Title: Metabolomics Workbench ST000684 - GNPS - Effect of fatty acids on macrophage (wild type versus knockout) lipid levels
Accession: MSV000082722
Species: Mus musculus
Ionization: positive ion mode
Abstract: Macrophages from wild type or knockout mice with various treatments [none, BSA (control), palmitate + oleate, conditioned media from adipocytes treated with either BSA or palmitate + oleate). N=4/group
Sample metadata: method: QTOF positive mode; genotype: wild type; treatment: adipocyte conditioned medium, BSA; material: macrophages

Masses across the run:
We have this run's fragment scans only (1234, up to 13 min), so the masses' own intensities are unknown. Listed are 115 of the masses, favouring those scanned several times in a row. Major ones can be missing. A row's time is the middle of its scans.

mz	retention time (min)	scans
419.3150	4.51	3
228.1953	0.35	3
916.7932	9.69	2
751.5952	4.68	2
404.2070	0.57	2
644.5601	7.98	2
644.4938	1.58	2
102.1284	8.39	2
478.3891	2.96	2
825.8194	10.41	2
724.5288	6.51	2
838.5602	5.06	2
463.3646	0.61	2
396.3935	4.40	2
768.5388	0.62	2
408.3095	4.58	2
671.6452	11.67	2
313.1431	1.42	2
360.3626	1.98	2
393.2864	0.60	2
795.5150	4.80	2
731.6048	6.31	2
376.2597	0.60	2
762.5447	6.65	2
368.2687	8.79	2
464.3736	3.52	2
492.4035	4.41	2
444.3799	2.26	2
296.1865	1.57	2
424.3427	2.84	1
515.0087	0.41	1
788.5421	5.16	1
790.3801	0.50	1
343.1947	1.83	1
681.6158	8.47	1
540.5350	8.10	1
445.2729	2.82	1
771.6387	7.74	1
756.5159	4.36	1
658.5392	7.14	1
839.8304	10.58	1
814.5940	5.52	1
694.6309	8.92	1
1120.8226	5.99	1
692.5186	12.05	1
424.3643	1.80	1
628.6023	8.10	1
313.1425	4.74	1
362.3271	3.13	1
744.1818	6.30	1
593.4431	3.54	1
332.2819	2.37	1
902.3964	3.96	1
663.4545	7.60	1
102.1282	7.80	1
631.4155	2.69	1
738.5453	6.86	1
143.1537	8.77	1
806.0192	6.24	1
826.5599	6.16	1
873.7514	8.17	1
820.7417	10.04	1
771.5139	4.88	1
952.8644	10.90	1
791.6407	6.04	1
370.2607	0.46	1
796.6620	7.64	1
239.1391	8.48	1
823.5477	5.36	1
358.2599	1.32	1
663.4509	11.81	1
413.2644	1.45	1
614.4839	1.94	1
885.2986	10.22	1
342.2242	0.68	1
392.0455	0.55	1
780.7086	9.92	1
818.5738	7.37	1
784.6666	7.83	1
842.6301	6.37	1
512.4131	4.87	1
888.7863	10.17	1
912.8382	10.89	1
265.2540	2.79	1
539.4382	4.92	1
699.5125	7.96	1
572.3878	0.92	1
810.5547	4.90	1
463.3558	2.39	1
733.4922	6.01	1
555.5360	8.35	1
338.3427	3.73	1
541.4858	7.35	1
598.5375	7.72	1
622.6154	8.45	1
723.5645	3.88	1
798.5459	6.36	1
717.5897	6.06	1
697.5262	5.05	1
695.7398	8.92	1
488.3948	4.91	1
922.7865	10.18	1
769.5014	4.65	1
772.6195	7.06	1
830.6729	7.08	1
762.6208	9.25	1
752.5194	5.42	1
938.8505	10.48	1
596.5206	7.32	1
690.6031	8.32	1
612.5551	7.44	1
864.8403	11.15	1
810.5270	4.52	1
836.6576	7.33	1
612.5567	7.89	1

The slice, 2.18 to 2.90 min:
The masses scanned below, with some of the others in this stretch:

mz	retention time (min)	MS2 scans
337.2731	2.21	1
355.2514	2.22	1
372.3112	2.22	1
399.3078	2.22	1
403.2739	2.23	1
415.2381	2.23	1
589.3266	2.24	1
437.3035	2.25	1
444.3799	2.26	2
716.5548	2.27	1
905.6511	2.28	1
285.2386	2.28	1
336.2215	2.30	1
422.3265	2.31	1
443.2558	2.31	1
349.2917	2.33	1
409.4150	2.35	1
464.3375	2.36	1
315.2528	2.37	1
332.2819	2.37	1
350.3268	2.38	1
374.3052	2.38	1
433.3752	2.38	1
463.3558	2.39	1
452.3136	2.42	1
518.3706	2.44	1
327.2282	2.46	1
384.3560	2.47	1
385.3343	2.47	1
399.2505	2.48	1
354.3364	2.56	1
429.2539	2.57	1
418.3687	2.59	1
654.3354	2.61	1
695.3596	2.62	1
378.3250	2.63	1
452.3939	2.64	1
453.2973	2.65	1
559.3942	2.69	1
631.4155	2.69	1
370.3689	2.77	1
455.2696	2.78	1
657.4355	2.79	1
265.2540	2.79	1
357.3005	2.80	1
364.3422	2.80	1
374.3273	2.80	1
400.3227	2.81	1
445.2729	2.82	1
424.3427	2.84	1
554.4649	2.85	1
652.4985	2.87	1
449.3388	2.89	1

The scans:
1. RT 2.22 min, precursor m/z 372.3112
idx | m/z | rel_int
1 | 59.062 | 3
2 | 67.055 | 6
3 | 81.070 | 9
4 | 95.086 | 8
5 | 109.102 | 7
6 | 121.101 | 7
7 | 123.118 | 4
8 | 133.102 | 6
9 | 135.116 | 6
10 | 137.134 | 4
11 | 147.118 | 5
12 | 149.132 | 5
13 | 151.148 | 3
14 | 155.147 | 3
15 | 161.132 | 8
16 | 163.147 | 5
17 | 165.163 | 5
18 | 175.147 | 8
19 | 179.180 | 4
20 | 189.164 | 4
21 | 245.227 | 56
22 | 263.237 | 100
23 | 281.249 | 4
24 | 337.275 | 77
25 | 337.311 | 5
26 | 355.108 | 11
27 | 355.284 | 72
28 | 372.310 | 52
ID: The ion is C21H42NO4+. Estimated probability 1.00. Class: Fatty Acyls.
Assigned peaks:
  372.310: C21H42NO4+ (precursor)
  355.284: C21H39O4+
  337.275: C21H37O3+
  263.237: C18H31O+
  245.227: C18H29+
  189.164: C14H21+
  179.180: C13H23+
  175.147: C13H19+
  165.163: C12H21+
  163.147: C12H19+
  161.132: C12H17+
  149.132: C11H17+
  147.118: C11H15+
  135.116: C10H15+
  133.102: C10H13+
  123.118: C9H15+
  121.101: C9H13+
  109.102: C8H13+
  95.086: C7H11+
  81.070: C6H9+
  67.055: C5H7+

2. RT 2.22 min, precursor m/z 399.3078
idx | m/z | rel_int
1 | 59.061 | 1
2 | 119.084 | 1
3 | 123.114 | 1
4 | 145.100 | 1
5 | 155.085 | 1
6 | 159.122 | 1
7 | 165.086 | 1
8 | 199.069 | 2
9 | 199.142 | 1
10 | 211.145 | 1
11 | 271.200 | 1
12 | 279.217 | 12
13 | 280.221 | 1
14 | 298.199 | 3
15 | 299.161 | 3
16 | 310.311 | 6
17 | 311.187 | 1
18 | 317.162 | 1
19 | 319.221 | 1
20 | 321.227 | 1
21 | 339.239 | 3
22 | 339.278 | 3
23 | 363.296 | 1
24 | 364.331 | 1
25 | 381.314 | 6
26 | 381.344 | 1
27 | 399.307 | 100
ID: Tentative composition C21H44NaO5+. This ion alone may not settle the call.

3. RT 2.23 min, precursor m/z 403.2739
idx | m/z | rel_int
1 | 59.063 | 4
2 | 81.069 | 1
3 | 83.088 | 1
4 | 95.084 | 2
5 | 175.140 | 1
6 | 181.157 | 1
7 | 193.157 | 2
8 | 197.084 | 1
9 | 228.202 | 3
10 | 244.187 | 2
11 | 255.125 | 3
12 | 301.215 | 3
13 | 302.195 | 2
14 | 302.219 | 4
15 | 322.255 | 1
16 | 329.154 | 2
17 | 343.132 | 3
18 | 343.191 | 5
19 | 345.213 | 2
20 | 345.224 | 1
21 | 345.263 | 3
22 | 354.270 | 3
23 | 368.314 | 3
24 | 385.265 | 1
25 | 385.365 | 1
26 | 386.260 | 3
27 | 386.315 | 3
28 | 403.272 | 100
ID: Precursor loses H2O to 385.265. No confident formula. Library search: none.

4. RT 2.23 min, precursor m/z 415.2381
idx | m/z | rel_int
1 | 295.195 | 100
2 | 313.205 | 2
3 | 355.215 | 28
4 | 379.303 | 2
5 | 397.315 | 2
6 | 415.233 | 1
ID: Precursor loses C2H4O2 to 355.215. Candidate ion formulas, none certain: C18H41O6P2+ 0.11. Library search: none.

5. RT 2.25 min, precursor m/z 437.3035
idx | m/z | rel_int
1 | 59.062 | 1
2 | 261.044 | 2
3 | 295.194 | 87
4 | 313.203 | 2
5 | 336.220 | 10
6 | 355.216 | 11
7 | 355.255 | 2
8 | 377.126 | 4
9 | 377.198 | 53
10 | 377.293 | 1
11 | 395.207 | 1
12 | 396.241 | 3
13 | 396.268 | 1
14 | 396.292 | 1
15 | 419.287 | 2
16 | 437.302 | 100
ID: Tentative composition C27H42NaO3+. This ion alone may not settle the call. Much of the strong signal is not assigned to this ion.

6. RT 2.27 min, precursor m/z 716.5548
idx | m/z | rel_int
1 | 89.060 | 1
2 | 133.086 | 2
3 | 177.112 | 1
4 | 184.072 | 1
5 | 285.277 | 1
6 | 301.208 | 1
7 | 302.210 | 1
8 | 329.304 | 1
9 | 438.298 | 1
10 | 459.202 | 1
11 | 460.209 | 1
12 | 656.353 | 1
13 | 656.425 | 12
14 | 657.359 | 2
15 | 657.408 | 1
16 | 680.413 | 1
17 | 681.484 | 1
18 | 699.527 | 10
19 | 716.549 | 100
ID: C36H78NO12+; most likely C36H74O12 as [M+NH4]+. No structure assigned.

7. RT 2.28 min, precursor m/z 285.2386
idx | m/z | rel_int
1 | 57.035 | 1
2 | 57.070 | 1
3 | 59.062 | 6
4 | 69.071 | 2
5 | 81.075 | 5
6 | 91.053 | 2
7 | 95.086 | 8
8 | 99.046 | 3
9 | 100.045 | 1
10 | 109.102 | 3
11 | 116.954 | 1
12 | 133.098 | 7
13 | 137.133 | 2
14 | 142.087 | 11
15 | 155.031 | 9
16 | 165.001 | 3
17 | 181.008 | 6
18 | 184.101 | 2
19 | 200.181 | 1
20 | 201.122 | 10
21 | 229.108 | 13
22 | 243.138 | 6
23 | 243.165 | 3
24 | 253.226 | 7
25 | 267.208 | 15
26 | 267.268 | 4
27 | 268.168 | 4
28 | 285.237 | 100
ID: By mass alone: 109.102 C8H13+, 95.086 C7H11+, 57.070 C4H9+. No confident formula. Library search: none.

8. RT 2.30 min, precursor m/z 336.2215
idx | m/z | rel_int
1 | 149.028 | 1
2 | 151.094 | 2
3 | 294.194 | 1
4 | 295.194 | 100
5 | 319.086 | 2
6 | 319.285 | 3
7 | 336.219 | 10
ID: Candidate ion formulas, none certain: C16H34NO4S+ 0.11. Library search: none.

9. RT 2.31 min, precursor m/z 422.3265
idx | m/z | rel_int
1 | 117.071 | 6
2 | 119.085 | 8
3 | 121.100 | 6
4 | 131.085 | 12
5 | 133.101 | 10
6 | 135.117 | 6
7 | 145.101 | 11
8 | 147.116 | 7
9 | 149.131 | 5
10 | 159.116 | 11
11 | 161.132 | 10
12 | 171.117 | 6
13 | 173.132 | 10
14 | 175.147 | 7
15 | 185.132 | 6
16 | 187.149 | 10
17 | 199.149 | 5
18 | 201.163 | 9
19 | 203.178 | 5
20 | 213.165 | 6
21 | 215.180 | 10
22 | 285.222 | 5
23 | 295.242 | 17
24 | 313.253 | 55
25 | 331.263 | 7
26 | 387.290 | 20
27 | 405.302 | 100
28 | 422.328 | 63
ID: The ion is C25H44NO4+. Estimated probability 1.00. Class: Glycerolipids.
Assigned peaks:
  422.328: C25H44NO4+ (precursor)
  405.302: C25H41O4+
  387.290: C25H39O3+
  331.263: C22H35O2+
  313.253: C22H33O+
  295.242: C22H31+
  215.180: C16H23+
  213.165: C16H21+
  203.178: C15H23+
  201.163: C15H21+
  199.149: C15H19+
  187.149: C14H19+
  185.132: C14H17+
  175.147: C13H19+
  173.132: C13H17+
  171.117: C13H15+
  161.132: C12H17+
  159.116: C12H15+
  149.131: C11H17+
  147.116: C11H15+
  145.101: C11H13+
  135.117: C10H15+
  133.101: C10H13+
  131.085: C10H11+
  121.100: C9H13+
  119.085: C9H11+
  117.071: C9H9+

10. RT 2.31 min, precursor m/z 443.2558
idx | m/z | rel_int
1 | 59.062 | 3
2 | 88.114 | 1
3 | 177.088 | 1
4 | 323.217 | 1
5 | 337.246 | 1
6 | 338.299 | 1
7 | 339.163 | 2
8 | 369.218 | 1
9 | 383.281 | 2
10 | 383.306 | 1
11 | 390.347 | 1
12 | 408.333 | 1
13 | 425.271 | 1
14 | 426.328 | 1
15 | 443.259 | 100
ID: The ion is C25H40KO4+. This ion alone may not settle the call.

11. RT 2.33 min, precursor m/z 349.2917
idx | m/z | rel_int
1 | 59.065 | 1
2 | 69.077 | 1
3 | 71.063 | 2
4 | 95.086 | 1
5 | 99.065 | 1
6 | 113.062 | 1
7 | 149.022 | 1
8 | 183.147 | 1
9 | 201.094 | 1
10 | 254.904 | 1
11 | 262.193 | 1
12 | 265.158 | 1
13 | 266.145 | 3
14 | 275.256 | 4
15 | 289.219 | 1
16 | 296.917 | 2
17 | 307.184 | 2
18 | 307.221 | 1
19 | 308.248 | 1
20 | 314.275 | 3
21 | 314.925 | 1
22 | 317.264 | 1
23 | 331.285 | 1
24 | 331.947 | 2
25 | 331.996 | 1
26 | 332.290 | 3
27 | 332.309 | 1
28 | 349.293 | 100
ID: Precursor loses CH4O to 317.264. By mass alone: 95.086 C7H11+. No confident formula. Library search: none.

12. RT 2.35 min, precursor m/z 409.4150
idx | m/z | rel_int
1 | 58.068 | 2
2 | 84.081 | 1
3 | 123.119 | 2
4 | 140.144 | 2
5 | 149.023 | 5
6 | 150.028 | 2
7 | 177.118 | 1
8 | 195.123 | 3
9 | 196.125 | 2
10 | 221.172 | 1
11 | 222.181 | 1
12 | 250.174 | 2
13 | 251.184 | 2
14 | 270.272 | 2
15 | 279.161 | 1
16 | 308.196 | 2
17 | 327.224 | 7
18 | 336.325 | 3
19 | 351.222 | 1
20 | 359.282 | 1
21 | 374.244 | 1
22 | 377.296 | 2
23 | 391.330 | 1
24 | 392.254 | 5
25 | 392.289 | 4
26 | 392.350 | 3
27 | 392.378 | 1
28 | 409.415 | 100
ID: By mass alone: 140.144 C9H18N+, 84.081 C5H10N+. Often a marker: 84.081 (lysine or pipecolate immonium); isomers are possible. No confident formula. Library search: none.

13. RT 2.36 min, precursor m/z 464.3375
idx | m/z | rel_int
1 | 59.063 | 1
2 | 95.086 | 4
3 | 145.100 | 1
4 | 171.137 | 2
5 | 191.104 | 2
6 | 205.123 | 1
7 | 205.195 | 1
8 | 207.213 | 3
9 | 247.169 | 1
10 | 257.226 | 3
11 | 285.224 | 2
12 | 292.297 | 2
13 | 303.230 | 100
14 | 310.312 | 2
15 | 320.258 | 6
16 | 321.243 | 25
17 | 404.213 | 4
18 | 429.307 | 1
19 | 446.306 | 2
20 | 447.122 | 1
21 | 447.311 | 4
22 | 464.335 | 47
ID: The ion is C27H46NO5+. Estimated probability 0.99.
Assigned peaks:
  464.335: C27H46NO5+ (precursor)
  447.311: C27H43O5+
  321.243: C20H33O3+
  320.258: C20H34NO2+
  303.230: C20H31O2+
  95.086: C7H11+

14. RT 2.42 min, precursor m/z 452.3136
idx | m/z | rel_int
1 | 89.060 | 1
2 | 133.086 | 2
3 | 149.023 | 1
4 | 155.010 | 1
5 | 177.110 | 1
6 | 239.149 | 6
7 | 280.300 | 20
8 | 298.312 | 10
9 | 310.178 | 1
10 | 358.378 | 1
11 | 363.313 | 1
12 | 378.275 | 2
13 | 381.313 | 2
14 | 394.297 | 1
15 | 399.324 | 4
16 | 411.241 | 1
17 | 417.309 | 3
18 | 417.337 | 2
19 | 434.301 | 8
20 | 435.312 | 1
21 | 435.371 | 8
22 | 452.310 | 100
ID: Lipid LPE O-17:1 (C22H46NO6P, [M+H]+); chains and positions are not fixed. Estimated probability 0.92.
Assigned peaks:
  452.310: C22H47NO6P+ (precursor)
  434.301: C22H45NO5P+
  381.313: C20H46O4P+
  378.275: C19H41NO4P+
  298.312: C19H40NO+
  280.300: C19H38N+

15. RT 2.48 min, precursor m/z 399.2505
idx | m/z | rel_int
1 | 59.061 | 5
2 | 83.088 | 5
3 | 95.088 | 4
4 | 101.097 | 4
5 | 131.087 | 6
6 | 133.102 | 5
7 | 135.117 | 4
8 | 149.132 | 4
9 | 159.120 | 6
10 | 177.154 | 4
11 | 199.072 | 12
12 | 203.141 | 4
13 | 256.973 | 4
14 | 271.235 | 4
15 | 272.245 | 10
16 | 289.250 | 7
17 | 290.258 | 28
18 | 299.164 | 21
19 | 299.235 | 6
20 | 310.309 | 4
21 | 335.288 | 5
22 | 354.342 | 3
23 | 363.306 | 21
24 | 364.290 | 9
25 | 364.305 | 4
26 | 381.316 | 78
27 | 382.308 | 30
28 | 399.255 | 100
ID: Tentative composition C18H40O7P+. This spectrum alone may not be enough to confirm it.

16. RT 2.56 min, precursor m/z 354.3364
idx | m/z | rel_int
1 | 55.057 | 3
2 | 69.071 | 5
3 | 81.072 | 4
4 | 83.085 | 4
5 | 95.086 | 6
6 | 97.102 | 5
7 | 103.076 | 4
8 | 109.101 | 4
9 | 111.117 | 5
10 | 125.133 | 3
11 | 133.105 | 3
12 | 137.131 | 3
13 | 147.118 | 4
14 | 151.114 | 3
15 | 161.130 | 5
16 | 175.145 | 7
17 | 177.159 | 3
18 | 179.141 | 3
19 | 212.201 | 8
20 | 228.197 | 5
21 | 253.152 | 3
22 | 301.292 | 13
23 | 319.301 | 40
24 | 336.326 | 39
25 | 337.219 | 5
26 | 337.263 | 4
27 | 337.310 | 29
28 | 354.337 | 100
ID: The ion is C22H44NO2+. Estimated probability 1.00.
Assigned peaks:
  354.337: C22H44NO2+ (precursor)
  337.310: C22H41O2+
  336.326: C22H42NO+
  319.301: C22H39O+
  228.197: C13H26NO2+
  212.201: C13H26NO+
  125.133: C9H17+
  111.117: C8H15+
  109.101: C8H13+
  103.076: C5H11O2+
  97.102: C7H13+
  95.086: C7H11+
  83.085: C6H11+

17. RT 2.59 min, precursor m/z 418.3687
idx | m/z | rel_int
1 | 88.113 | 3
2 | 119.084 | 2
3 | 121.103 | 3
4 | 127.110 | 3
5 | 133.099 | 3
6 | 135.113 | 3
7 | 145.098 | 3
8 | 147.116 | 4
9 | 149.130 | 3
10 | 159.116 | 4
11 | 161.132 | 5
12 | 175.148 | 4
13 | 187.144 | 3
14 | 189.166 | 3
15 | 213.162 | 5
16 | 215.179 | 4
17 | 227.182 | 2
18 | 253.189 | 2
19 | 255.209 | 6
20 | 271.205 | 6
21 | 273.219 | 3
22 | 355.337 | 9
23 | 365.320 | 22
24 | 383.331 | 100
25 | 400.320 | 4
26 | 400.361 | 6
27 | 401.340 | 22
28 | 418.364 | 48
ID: C27H48NO2+; most likely C27H44O2 as [M+NH4]+. No structure assigned. Estimated probability 0.81. Class: Steroids and steroid derivatives.
Assigned peaks:
  418.364: C27H48NO2+ (precursor)
  401.340: C27H45O2+
  383.331: C27H43O+
  365.320: C27H41+
  355.337: C26H43+
  215.179: C16H23+
  175.148: C13H19+
  161.132: C12H17+
Possible structures for C27H44O2 [M+NH4]+ (probability):
  3beta-hydroxy-5-cholesten-26-al, CC(C=O)CCCC(C)C1CCC2C3CC=C4CC(O)CCC4(C)C3CCC12C: 7%
  24-oxocholesterol (LMST01010133), CC(C)C(=O)CCC(C)C1CCC2C3CC=C4CC(O)CCC4(C)C3CCC12C: 4%
  CC(C)CC=CC(C)C1CCC2C3CC(O)C4=CC(O)CCC4(C)C3CCC12C: 4%
  22-ketocholesterol, CC(C)CCC(=O)C(C)C1CCC2C3CC=C4CC(O)CCC4(C)C3CCC12C: 4%
  something else: 81%

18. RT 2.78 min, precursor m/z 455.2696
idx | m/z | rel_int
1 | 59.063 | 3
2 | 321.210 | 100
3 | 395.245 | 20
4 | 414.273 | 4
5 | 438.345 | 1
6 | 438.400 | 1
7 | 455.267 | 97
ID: Precursor loses C2H4O2 to 395.245. Candidate ion formulas, none certain: C30H35N2O2+ 0.21. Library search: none.

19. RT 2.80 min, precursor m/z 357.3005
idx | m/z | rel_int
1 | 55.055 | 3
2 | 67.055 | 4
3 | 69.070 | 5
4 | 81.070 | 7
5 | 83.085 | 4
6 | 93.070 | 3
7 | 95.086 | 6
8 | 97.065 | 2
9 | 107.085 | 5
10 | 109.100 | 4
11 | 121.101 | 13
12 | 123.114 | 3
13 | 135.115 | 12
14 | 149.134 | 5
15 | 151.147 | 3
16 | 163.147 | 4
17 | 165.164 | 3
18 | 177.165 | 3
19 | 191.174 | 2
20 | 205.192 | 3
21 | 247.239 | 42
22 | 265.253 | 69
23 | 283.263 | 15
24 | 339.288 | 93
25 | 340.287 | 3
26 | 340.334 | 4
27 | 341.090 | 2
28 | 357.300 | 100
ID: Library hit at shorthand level: MG 18:1 | C21H40O4 | [M+H]+. (monoacylglycerol).
Assigned peaks:
  357.300: C21H41O4+ (precursor)
  339.288: C21H39O3+
  283.263: C18H35O2+
  265.253: C18H33O+
  165.164: C12H21+
  151.147: C11H19+
  149.134: C11H17+
  121.101: C9H13+
  109.100: C8H13+
  107.085: C8H11+
  97.065: C6H9O+
  95.086: C7H11+
  93.070: C7H9+
  83.085: C6H11+
  81.070: C6H9+

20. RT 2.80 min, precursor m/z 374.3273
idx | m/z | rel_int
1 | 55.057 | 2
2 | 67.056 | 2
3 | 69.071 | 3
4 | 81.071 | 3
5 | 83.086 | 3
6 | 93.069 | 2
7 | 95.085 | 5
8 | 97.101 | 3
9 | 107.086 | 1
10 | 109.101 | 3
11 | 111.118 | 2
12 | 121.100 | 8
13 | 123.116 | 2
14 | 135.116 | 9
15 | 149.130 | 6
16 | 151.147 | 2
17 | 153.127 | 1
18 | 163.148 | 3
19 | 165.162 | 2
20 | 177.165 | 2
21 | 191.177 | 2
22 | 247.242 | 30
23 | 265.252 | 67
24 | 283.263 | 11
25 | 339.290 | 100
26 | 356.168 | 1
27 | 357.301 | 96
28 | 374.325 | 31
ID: Elutes with scan 19, and together they fit one molecule, C21H40O4, as [M+H]+ there and [M+NH4]+ here. Probably MG 18:1, C21H40O4, as [M+NH4]+. Estimated probability 0.74.
Assigned peaks:
  374.325: C21H44NO4+ (precursor)
  357.301: C21H41O4+
  339.290: C21H39O3+
  283.263: C18H35O2+
  265.252: C18H33O+
  247.242: C18H31+
  135.116: C10H15+
  121.100: C9H13+
  95.085: C7H11+

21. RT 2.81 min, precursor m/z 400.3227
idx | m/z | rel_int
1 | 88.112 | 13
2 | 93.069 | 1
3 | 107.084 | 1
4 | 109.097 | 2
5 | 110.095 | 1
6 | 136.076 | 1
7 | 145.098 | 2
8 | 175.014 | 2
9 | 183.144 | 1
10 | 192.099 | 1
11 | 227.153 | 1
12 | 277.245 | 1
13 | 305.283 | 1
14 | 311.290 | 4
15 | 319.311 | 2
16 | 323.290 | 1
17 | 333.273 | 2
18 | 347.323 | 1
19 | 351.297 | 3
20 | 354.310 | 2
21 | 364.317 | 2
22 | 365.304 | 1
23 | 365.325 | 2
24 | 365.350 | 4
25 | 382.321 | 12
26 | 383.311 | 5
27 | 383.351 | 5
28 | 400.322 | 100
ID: By mass alone: 136.076 C8H10NO+, 88.112 C5H14N+. No confident formula. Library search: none.

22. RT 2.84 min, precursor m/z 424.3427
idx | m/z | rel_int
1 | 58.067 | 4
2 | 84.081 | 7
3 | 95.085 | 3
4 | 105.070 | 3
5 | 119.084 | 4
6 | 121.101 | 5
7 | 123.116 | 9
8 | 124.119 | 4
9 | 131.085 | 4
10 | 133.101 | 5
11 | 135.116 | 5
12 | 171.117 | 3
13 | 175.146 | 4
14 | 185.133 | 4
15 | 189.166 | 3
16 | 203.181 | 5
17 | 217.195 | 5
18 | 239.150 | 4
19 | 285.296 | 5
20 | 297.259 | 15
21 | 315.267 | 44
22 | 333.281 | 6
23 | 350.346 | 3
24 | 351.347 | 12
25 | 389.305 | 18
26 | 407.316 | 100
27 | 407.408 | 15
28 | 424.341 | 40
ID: The ion is C25H46NO4+. Estimated probability 0.99.
Assigned peaks:
  424.341: C25H46NO4+ (precursor)
  407.316: C25H43O4+
  389.305: C25H41O3+
  333.281: C22H37O2+
  315.267: C22H35O+
  297.259: C22H33+
  217.195: C16H25+
  203.181: C15H23+
  135.116: C10H15+
  133.101: C10H13+
  131.085: C10H11+
  123.116: C9H15+
  121.101: C9H13+

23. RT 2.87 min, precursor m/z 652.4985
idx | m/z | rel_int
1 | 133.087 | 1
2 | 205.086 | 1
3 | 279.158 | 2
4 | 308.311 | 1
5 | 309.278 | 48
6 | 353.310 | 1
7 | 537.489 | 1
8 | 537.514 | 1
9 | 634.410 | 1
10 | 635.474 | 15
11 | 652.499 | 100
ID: C34H70NO10+; most likely C34H66O10 as [M+NH4]+. No structure assigned. Estimated probability 0.99.
Assigned peaks:
  652.499: C34H70NO10+ (precursor)
  635.474: C34H67O10+
  309.278: C20H37O2+
Possible structures for C34H66O10 [M+NH4]+ (probability):
  CCCCCCCCC=CCCCCCCCC(=O)OCCOCCOCCOCCOCCOCCOCCOCCO: 46%
  something else: 54%

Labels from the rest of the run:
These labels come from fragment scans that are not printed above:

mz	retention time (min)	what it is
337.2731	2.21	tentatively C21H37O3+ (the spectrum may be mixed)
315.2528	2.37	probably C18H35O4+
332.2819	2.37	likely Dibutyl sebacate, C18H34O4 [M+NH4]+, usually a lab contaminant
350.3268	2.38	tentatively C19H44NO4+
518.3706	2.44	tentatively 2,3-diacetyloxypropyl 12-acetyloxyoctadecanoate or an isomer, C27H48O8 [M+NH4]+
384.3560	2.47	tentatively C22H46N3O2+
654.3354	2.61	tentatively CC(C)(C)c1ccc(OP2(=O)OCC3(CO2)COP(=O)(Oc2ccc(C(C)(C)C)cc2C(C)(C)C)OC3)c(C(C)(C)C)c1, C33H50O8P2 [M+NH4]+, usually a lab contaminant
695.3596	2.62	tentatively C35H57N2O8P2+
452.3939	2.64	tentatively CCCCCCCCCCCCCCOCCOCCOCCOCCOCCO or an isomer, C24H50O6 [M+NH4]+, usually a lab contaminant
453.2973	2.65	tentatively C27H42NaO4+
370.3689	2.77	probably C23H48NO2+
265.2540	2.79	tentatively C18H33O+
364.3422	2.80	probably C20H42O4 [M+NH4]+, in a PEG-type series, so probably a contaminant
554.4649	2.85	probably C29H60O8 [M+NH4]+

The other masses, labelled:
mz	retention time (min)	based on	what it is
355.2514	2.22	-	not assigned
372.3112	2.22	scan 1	C21H42NO4+
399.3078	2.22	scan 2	tentatively C21H44NaO5+
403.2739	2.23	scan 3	not assigned
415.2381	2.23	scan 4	not assigned
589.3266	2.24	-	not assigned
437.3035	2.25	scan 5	tentatively C27H42NaO3+ (the spectrum may be mixed)
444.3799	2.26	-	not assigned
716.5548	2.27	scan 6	probably C36H74O12 [M+NH4]+
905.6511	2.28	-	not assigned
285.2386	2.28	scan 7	not assigned
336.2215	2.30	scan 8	not assigned
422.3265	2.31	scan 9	C25H44NO4+
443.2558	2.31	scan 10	probably C25H40KO4+
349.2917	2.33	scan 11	not assigned
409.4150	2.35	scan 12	not assigned
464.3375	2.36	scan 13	C27H46NO5+
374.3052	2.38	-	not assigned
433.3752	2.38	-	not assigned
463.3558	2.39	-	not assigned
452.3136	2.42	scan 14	LPE O-17:1, C22H46NO6P [M+H]+
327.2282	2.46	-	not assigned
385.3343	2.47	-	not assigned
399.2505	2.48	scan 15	tentatively C18H40O7P+
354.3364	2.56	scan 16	C22H44NO2+
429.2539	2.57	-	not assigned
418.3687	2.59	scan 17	probably C27H44O2 [M+NH4]+
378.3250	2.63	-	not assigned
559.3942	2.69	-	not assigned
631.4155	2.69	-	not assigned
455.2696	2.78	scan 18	not assigned
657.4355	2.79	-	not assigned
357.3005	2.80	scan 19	putatively MG 18:1, C21H40O4 [M+H]+
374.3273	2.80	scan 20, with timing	probably [M+NH4]+ of the molecule that gives 357.3005 (putatively MG 18:1)
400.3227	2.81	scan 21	not assigned
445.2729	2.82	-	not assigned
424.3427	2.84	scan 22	C25H46NO4+
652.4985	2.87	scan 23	probably C34H66O10 [M+NH4]+
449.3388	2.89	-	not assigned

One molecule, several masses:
- At 2.80 min, 2 masses probably come from one molecule, putatively MG 18:1 (C21H40O4): 357.3005 [M+H]+ and 374.3273 [M+NH4]+.